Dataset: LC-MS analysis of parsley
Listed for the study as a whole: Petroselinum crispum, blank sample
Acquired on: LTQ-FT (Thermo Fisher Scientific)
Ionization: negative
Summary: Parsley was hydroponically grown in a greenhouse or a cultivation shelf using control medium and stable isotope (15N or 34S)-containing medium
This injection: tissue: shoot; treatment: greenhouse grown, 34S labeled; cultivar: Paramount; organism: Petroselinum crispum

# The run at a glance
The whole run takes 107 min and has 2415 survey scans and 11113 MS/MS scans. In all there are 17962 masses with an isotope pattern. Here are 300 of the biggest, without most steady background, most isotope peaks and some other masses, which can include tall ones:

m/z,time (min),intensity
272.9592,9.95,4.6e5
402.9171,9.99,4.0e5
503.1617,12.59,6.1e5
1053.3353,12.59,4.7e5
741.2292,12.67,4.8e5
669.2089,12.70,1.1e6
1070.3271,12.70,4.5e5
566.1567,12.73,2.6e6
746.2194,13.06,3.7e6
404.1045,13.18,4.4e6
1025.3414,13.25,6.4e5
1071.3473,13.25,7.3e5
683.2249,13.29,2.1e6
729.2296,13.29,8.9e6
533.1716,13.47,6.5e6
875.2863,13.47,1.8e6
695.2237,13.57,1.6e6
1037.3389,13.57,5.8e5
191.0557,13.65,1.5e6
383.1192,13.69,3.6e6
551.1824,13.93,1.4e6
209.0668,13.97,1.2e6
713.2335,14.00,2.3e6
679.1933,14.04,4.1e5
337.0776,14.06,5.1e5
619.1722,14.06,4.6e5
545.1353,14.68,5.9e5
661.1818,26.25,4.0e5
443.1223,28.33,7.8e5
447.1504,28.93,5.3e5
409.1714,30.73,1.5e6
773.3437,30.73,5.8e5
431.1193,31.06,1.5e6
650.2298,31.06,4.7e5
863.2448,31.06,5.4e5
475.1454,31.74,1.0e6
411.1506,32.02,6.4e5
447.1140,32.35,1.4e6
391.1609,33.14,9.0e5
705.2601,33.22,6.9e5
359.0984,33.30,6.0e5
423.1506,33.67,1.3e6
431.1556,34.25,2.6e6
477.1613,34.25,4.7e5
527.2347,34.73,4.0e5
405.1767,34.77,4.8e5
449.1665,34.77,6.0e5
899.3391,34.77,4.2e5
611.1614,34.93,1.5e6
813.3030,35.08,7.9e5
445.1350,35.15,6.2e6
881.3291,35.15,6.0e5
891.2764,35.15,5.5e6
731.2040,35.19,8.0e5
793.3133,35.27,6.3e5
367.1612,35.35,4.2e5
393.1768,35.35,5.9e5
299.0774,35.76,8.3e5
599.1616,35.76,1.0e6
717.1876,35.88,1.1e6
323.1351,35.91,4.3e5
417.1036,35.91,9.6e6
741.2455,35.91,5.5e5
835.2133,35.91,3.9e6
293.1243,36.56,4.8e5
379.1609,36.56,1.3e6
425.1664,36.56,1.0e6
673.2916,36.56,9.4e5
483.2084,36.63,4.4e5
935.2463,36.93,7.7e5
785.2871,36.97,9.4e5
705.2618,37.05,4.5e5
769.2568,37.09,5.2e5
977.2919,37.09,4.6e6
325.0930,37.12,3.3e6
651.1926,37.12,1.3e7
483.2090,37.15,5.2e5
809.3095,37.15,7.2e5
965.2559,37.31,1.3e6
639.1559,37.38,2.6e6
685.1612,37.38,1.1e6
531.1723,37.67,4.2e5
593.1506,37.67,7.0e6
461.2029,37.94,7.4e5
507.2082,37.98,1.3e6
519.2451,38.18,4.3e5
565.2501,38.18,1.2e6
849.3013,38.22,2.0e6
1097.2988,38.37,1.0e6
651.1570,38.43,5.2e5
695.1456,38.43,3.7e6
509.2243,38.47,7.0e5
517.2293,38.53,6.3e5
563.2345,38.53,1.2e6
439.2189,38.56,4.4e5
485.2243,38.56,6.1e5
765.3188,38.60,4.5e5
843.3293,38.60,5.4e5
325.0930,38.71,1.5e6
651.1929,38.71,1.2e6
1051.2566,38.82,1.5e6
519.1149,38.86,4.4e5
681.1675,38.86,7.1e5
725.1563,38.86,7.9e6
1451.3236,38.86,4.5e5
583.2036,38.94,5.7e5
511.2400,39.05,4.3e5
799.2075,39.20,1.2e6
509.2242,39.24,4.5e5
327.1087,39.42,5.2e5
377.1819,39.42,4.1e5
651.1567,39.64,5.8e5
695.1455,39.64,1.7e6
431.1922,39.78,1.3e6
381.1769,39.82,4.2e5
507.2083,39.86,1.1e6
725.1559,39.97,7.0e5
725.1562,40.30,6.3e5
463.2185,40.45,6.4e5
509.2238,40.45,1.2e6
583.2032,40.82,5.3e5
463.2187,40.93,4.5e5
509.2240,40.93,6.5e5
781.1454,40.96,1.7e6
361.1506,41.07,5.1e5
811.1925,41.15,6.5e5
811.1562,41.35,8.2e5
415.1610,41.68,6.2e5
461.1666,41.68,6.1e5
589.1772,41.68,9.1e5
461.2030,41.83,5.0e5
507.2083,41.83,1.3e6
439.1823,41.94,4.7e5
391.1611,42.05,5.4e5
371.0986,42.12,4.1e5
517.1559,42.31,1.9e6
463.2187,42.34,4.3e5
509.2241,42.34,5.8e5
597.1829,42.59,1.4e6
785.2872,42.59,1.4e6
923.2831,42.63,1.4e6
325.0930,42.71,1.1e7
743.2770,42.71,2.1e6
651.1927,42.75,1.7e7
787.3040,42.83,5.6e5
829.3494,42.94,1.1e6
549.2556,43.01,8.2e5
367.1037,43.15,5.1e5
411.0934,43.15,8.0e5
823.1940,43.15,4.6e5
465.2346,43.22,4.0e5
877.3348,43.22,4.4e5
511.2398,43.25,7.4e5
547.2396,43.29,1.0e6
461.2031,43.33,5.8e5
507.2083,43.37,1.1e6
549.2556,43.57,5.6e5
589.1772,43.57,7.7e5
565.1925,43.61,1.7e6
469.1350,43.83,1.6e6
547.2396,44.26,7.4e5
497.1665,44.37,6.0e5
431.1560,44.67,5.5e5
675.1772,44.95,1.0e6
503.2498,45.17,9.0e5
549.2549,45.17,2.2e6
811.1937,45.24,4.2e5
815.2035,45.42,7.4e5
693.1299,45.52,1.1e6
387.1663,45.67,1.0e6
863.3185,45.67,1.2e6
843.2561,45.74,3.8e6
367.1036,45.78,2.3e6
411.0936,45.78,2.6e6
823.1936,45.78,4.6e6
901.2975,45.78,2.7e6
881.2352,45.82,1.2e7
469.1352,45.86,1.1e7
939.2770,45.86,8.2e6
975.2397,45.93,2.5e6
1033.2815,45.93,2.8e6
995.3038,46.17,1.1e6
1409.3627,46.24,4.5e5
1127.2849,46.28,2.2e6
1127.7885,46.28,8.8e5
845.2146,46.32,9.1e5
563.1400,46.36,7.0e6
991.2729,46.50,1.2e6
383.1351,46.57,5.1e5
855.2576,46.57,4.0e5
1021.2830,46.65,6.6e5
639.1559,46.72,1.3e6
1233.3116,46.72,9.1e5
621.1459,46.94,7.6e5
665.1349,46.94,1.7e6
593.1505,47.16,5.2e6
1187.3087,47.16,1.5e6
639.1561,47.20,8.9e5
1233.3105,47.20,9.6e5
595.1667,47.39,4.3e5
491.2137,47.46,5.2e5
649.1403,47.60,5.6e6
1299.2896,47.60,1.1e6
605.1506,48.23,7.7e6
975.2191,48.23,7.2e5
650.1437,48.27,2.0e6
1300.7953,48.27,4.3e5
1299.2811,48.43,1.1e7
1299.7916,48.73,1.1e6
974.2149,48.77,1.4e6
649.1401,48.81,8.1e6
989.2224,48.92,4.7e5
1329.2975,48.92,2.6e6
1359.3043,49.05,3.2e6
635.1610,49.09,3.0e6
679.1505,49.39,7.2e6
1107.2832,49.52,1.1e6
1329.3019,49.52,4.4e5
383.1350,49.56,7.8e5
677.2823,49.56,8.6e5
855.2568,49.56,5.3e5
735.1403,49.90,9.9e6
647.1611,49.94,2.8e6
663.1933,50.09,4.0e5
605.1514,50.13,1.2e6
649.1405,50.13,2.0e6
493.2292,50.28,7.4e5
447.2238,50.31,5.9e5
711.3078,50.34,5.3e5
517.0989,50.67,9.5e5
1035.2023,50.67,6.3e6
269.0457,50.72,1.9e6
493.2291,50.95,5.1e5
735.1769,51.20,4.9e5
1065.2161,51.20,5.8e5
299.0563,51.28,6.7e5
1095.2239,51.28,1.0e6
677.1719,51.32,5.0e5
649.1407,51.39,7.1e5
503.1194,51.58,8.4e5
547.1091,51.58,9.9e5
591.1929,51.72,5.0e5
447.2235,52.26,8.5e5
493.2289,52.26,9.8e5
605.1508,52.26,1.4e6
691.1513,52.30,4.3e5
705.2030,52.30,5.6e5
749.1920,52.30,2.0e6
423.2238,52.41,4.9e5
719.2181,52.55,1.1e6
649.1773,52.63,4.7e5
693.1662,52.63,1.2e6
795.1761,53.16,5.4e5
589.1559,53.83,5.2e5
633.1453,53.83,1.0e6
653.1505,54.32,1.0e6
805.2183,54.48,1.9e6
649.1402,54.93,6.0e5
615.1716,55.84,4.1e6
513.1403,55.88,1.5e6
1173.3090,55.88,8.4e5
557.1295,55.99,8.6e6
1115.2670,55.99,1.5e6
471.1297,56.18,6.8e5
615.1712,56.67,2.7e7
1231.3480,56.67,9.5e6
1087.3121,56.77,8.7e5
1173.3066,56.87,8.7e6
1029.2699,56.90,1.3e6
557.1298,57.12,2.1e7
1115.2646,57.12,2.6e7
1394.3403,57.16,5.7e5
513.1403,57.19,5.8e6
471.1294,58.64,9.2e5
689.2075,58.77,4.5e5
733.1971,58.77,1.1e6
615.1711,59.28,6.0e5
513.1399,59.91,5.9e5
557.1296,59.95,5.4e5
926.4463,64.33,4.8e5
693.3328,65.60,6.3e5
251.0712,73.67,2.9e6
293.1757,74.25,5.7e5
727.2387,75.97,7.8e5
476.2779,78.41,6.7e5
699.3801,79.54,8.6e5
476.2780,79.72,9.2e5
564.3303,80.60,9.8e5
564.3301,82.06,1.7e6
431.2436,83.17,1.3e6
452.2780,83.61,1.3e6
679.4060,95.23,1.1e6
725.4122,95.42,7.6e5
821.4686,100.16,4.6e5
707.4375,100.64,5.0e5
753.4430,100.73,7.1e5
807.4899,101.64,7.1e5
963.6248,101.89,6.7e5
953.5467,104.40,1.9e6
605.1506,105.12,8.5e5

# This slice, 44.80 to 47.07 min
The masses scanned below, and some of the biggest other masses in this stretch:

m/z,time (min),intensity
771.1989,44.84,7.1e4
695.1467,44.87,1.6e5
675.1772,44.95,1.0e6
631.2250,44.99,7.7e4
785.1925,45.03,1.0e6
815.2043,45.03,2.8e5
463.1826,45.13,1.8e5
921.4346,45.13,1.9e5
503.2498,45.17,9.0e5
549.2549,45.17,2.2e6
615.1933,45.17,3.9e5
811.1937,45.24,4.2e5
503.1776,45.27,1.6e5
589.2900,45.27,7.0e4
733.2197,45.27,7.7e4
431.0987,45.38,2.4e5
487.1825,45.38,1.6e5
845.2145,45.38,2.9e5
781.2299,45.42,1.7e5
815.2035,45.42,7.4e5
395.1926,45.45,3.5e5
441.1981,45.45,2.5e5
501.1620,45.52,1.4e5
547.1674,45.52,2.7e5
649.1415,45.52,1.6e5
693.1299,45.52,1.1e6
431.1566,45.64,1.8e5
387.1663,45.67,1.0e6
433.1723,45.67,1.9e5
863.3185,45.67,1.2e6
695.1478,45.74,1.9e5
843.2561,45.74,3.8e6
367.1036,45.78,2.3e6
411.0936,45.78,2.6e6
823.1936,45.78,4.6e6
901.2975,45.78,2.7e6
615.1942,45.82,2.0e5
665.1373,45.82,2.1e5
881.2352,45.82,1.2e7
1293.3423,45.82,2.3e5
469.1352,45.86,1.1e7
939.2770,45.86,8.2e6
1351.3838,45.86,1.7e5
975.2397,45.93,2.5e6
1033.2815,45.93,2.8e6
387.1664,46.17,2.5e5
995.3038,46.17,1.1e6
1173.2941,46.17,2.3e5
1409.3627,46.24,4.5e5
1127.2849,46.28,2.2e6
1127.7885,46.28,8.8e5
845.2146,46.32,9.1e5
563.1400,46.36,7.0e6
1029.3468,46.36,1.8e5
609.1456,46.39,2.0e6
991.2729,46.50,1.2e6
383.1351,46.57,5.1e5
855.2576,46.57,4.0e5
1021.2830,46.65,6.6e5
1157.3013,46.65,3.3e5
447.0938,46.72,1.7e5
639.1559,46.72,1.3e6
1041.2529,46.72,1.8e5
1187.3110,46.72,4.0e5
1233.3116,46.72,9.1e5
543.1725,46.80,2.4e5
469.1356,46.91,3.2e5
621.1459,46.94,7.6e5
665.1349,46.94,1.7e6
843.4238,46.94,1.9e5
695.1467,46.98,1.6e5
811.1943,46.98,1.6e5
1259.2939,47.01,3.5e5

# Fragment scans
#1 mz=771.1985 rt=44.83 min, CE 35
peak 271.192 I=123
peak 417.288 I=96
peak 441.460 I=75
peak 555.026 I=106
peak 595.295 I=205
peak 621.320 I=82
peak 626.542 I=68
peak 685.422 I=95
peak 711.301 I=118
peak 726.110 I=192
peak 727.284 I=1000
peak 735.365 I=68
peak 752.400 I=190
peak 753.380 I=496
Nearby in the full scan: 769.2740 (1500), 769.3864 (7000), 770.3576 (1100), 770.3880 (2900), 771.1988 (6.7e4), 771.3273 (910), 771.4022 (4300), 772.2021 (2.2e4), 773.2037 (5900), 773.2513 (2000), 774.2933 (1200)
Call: Best ion formula, uncertain: C33H39O21-. Some main peaks are unassigned, so the spectrum may be mixed.

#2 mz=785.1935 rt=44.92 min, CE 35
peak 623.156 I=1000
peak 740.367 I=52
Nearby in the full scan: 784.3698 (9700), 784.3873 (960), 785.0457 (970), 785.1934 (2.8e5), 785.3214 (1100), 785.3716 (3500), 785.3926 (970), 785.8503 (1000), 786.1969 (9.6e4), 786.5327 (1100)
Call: Ion C37H37O19-, likely [M-H]- of C37H38O19; structure open. This scan alone may not settle the call. (p = 0.78).
Annotated peaks: 623.156: C35H27O11-

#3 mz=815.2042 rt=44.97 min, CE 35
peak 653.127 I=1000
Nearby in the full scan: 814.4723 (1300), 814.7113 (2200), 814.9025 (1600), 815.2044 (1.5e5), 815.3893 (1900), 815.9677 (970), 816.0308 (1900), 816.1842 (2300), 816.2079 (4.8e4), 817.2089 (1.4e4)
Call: Best ion formula, uncertain: C38H39O20-. This scan alone may not settle the call.

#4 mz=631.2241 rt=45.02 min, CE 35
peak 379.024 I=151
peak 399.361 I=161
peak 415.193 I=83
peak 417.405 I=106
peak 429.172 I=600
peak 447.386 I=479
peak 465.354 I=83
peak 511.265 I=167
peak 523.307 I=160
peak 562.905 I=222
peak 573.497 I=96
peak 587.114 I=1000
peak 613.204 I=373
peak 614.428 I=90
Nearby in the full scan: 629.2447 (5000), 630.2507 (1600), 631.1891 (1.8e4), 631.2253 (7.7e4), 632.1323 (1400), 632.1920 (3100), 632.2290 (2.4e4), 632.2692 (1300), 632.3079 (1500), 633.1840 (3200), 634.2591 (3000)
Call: Best ion formula, uncertain: C28H39O16-. Some main peaks are unassigned, so the spectrum may be mixed.

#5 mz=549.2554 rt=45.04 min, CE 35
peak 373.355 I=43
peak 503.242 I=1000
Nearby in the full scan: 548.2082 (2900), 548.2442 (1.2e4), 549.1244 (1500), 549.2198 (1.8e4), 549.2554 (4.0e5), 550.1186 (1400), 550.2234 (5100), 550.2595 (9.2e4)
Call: Best ion formula, uncertain: C25H41O13-. This scan alone may not settle the call. Some main peaks are unassigned, so the spectrum may be mixed.

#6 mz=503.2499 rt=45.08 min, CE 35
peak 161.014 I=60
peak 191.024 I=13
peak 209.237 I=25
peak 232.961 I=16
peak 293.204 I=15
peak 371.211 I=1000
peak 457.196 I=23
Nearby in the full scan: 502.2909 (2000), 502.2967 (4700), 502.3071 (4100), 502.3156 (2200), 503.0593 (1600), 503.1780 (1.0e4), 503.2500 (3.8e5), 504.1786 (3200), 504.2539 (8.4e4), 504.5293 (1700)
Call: Best ion formula, uncertain: C24H39O11-. Another ion of the same compound would help confirm this.

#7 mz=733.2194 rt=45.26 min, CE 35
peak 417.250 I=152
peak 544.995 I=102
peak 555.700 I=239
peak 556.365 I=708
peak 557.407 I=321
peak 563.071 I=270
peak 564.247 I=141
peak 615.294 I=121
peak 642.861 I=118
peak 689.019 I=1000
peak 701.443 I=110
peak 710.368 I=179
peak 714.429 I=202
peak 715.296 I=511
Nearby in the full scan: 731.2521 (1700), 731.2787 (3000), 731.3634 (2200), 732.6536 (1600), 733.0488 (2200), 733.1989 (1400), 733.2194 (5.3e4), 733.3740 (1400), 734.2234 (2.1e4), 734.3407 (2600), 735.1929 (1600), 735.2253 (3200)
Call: Best ion formula, uncertain: C31H41O20-. This scan alone may not settle the call. Some main peaks are unassigned, so the spectrum may be mixed.

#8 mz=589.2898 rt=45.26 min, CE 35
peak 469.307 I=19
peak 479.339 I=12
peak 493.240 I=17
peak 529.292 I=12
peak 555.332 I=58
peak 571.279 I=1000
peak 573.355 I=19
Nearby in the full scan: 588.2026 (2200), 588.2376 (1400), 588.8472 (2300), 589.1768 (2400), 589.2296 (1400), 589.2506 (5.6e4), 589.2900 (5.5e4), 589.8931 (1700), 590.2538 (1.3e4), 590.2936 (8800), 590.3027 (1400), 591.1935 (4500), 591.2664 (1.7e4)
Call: Formula candidates: C34H41N2O7-, score 0.15. Neutral losses: H2O to 571.279. The spectrum may be mixed.

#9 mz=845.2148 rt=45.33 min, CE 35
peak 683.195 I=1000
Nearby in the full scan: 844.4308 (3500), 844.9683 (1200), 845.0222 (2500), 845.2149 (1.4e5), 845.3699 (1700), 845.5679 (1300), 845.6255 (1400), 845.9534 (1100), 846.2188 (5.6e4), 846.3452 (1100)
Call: The ion is C39H41O21-. This scan alone may not settle the call.

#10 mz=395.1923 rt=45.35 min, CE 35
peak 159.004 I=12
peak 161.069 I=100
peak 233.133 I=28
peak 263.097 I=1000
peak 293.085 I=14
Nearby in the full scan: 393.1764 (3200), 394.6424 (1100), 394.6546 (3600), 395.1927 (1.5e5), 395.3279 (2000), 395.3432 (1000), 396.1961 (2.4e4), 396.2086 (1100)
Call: Best ion formula, uncertain: C17H31O10-. Another ion of the same compound would help confirm this.

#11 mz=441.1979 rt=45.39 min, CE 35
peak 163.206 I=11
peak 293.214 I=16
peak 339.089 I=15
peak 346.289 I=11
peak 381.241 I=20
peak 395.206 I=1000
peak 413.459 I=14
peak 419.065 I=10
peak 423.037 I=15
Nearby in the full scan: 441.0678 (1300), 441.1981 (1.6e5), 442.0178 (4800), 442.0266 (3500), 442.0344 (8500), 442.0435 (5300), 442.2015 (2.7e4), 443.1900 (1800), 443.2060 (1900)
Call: Best ion formula, uncertain: C18H33O12-. This scan alone may not settle the call. Some main peaks are unassigned, so the spectrum may be mixed.

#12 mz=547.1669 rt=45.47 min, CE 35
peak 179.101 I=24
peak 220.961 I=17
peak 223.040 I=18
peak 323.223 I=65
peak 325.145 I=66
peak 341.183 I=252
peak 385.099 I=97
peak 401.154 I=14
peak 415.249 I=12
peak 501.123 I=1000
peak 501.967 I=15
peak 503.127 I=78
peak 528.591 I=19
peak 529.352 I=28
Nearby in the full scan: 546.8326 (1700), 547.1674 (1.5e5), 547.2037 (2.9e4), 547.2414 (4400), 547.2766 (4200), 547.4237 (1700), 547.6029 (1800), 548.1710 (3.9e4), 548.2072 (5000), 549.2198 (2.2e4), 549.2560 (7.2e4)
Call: Best ion formula, uncertain: C23H31O15-. This scan alone may not settle the call. (p = 0.72).
Annotated peaks: 501.123: C21H25O14- loss of C2H6O; 385.099: C13H21O13- loss of C10H10O2; 325.145: C20H21O4-

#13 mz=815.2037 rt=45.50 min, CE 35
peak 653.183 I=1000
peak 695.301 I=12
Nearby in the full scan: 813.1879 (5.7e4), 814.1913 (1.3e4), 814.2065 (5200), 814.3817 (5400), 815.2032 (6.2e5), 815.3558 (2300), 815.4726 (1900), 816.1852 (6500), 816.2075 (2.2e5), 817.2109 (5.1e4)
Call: Best ion formula, uncertain: C38H39O20-. This scan alone may not settle the call.

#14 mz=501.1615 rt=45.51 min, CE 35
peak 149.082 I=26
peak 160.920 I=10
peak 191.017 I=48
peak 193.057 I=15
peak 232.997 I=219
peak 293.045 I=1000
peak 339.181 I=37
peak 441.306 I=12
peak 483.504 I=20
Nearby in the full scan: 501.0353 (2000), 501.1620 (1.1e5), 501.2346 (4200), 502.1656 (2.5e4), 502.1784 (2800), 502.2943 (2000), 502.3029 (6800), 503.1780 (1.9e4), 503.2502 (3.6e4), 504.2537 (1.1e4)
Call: Best ion formula, uncertain: C22H29O13-. Another ion of the same compound would help confirm this. Some main peaks are unassigned, so the spectrum may be mixed.

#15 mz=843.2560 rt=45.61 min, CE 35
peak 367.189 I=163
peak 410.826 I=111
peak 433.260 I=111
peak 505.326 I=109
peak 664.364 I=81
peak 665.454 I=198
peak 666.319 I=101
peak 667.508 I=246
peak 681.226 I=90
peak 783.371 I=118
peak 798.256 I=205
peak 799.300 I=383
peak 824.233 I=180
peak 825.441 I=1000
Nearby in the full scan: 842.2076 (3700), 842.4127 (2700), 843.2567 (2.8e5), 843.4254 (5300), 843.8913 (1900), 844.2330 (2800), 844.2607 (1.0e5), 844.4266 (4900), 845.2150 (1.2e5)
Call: Best ion formula, uncertain: C37H47O22-. Some main peaks are unassigned, so the spectrum may be mixed.

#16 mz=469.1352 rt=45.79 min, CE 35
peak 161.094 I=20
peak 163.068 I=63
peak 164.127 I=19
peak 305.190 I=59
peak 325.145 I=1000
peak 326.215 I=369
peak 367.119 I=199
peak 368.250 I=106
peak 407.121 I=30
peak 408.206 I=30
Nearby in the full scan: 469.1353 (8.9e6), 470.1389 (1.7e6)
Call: Ion C21H25O12-, likely [M-H]- of C21H26O12; structure open. This scan alone may not settle the call. (p = 0.92)

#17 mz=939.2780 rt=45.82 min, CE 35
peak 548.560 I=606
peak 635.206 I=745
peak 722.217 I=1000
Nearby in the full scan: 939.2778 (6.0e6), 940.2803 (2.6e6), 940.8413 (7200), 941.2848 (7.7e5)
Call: Best ion formula, uncertain: C42H51O24-. This scan alone may not settle the call.

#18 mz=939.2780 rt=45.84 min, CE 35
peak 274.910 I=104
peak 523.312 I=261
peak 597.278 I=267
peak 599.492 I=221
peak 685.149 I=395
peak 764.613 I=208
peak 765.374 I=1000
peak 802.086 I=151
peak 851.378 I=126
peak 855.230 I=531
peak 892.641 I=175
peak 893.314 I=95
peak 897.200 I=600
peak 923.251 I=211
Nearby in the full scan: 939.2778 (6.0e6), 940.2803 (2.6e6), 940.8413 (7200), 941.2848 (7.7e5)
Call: Best ion formula, uncertain: C42H51O24-. This scan alone may not settle the call. Some main peaks are unassigned, so the spectrum may be mixed.

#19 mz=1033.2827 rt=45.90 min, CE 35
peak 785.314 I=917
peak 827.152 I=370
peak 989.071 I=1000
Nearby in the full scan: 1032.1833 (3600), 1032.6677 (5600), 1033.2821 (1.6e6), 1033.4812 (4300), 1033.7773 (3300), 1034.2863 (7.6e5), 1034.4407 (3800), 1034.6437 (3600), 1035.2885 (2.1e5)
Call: Best ion formula, uncertain: C47H53O26-. This scan alone may not settle the call.

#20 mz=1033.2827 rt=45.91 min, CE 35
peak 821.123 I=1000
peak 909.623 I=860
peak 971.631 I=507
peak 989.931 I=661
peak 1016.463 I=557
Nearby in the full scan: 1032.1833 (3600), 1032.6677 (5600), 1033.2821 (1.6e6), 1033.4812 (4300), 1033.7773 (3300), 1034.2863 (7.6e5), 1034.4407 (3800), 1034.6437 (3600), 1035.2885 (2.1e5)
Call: Best ion formula, uncertain: C47H53O26-. This scan alone may not settle the call. Some main peaks are unassigned, so the spectrum may be mixed.

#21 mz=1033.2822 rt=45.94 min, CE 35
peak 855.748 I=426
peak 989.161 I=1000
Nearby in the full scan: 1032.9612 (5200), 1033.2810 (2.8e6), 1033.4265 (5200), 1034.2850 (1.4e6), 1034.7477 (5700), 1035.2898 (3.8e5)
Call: Best ion formula, uncertain: C47H53O26-. This scan alone may not settle the call. Some main peaks are unassigned, so the spectrum may be mixed.

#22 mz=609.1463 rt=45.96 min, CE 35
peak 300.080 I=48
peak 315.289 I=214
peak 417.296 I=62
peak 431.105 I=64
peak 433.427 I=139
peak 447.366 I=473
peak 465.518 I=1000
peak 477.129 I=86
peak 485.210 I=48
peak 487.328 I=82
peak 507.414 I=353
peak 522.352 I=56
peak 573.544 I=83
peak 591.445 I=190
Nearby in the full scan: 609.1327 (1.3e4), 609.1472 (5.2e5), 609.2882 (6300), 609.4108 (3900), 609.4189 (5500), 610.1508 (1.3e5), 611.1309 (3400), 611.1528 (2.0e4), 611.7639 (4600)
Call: The ion is C27H29O16-. Some main peaks are unassigned, so the spectrum may be mixed.

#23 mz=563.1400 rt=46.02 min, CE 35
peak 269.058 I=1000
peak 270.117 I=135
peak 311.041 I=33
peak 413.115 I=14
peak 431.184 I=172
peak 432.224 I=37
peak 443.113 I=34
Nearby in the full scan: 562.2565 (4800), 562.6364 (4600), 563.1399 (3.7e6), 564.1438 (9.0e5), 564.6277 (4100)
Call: The ion is C26H27O14-. This scan alone may not settle the call. Some main peaks are unassigned, so the spectrum may be mixed.

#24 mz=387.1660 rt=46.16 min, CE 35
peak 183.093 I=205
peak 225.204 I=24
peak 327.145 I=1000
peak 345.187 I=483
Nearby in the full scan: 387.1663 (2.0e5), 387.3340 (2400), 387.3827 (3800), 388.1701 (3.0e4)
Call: Best ion formula, uncertain: C18H27O9-. (p = 0.89).
Annotated peaks: 327.145: C16H23O7- loss of C2H4O2

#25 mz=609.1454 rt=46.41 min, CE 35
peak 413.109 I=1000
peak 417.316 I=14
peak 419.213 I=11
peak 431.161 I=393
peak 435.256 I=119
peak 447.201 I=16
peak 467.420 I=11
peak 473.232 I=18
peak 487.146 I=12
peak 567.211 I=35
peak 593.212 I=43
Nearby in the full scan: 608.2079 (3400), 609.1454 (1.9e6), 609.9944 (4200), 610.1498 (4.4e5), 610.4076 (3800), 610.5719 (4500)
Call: This mass peaks at the same time as that of scan 23, and together they fit one molecule, C26H28O14, as [M-H]- there and [M+HCOO]- here. The ion is then C27H29O16-.
Annotated peaks: 413.109: C18H21O11- loss of C9H8O5

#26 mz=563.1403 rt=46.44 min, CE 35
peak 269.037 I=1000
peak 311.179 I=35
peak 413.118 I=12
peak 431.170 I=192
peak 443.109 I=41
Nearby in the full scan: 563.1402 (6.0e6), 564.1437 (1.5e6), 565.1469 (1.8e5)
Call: Best ion formula, uncertain: C26H27O14-. This scan alone may not settle the call. Some main peaks are unassigned, so the spectrum may be mixed.

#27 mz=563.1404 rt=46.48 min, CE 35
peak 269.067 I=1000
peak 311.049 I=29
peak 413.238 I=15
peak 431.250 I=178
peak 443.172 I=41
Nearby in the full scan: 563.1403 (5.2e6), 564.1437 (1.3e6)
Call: Best ion formula, uncertain: C26H27O14-. (p = 0.85).
Annotated peaks: 269.067: C12H13O7-

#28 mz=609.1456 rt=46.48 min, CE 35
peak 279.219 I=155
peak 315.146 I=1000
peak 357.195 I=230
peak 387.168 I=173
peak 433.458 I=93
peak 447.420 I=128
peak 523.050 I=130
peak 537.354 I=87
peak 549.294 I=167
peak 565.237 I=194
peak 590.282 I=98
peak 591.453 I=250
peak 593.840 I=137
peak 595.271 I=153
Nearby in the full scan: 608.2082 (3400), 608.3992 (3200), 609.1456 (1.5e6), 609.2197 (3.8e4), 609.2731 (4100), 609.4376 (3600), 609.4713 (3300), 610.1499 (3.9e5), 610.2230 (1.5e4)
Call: This mass peaks at the same time as that of scan 23, and together they fit one molecule, C26H28O14, as [M-H]- there and [M+HCOO]- here. So this ion is probably C27H29O16-.

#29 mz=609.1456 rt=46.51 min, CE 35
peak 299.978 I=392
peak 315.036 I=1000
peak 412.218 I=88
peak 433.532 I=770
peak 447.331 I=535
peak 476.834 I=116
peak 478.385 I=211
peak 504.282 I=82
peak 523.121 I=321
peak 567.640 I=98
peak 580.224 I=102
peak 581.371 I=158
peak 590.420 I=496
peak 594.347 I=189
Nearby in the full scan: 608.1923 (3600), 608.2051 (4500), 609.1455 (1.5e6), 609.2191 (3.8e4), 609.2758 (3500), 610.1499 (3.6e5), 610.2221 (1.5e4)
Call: This mass peaks at the same time as that of scan 23, and together they fit one molecule, C26H28O14, as [M-H]- there and [M+HCOO]- here. That would make the ion C27H29O16-.

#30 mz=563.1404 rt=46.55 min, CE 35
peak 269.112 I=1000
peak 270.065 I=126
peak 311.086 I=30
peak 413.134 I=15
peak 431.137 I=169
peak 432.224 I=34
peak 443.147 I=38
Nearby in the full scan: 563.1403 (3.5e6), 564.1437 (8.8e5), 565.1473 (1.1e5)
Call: The ion is C26H27O14-. This scan alone may not settle the call. Some main peaks are unassigned, so the spectrum may be mixed.

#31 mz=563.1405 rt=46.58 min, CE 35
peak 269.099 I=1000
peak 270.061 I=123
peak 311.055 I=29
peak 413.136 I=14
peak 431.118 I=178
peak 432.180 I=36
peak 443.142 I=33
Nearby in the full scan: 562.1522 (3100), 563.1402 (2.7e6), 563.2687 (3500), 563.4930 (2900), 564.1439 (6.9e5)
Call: The ion is C26H27O14-. This scan alone may not settle the call.

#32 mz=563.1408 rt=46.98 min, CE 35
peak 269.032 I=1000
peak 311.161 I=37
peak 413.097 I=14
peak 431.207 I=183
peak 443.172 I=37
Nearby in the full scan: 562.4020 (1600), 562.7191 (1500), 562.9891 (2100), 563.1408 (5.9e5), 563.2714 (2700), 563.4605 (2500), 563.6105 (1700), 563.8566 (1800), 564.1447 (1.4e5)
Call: The ion is C26H27O14-. This scan alone may not settle the call.

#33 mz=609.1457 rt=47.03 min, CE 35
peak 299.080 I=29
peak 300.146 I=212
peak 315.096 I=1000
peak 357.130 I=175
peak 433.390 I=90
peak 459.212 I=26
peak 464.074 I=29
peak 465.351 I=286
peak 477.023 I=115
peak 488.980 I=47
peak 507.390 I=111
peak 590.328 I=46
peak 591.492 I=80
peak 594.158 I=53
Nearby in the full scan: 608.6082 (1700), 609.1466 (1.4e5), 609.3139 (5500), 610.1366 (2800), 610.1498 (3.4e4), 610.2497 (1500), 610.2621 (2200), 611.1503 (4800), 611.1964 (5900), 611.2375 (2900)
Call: This mass peaks at the same time as that of scan 23, and the two masses fit one molecule, C26H28O14, as [M-H]- there and [M+HCOO]- here. So this ion is probably C27H29O16-.

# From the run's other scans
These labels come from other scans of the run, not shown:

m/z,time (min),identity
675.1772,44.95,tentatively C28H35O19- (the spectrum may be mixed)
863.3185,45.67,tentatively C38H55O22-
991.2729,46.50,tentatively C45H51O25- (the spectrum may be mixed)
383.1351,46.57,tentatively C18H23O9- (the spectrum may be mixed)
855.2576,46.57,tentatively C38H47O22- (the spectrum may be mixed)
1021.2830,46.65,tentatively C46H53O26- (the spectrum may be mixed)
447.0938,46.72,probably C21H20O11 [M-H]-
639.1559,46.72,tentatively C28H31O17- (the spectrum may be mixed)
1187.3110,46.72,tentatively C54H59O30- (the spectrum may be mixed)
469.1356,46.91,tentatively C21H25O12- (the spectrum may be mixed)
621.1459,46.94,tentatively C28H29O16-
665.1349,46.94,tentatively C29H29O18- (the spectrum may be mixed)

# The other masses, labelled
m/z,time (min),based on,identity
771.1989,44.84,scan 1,tentatively C33H39O21- (the spectrum may be mixed)
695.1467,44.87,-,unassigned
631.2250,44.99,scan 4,tentatively C28H39O16- (the spectrum may be mixed)
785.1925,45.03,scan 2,probably C37H38O19 [M-H]-
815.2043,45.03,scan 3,tentatively C38H39O20-
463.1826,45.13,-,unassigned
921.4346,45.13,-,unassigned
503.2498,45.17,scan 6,tentatively C24H39O11-
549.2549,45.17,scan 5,tentatively C25H41O13- (the spectrum may be mixed)
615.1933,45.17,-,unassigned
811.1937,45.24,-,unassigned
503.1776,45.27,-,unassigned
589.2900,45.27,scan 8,unassigned
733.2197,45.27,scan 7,tentatively C31H41O20- (the spectrum may be mixed)
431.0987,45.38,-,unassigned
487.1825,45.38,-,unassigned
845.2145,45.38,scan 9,probably C39H41O21-
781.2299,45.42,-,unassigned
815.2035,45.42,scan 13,tentatively C38H39O20-
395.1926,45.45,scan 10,tentatively C17H31O10-
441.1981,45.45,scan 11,tentatively C18H33O12- (the spectrum may be mixed)
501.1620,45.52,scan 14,tentatively C22H29O13- (the spectrum may be mixed)
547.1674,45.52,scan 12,tentatively C23H31O15-
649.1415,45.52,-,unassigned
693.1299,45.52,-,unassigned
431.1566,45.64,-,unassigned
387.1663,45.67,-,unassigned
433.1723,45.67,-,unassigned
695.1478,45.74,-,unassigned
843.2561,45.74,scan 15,tentatively C37H47O22- (the spectrum may be mixed)
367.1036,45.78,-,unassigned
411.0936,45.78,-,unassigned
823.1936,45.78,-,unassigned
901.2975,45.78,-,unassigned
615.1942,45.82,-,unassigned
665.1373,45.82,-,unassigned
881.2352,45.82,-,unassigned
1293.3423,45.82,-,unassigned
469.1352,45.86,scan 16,probably C21H26O12 [M-H]-
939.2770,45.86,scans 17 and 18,tentatively C42H51O24-
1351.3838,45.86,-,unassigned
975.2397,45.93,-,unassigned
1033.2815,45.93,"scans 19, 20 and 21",tentatively C47H53O26-
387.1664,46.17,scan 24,tentatively C18H27O9-
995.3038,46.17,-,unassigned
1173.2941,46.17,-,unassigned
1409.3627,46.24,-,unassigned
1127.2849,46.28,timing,probably [2M-H]- of the molecule that gives 563.1400 (C26H28O14)
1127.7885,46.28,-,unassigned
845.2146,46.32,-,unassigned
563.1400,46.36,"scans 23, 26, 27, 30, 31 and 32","probably C26H27O14- (the spectrum may be mixed), which with 609.1456 and 1127.2849 fits [M-H]- of C26H28O14"
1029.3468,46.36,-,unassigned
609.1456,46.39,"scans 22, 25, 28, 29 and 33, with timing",probably [M+HCOO]- of the molecule that gives 563.1400 (C26H28O14)
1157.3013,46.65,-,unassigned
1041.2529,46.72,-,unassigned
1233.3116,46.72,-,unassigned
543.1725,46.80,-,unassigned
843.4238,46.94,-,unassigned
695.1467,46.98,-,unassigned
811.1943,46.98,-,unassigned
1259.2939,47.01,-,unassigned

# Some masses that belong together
- At 46.36 min, 3 masses probably come from one molecule, C26H28O14: 563.1400 [M-H]-, 609.1456 [M+HCOO]- and 1127.2849 [2M-H]-.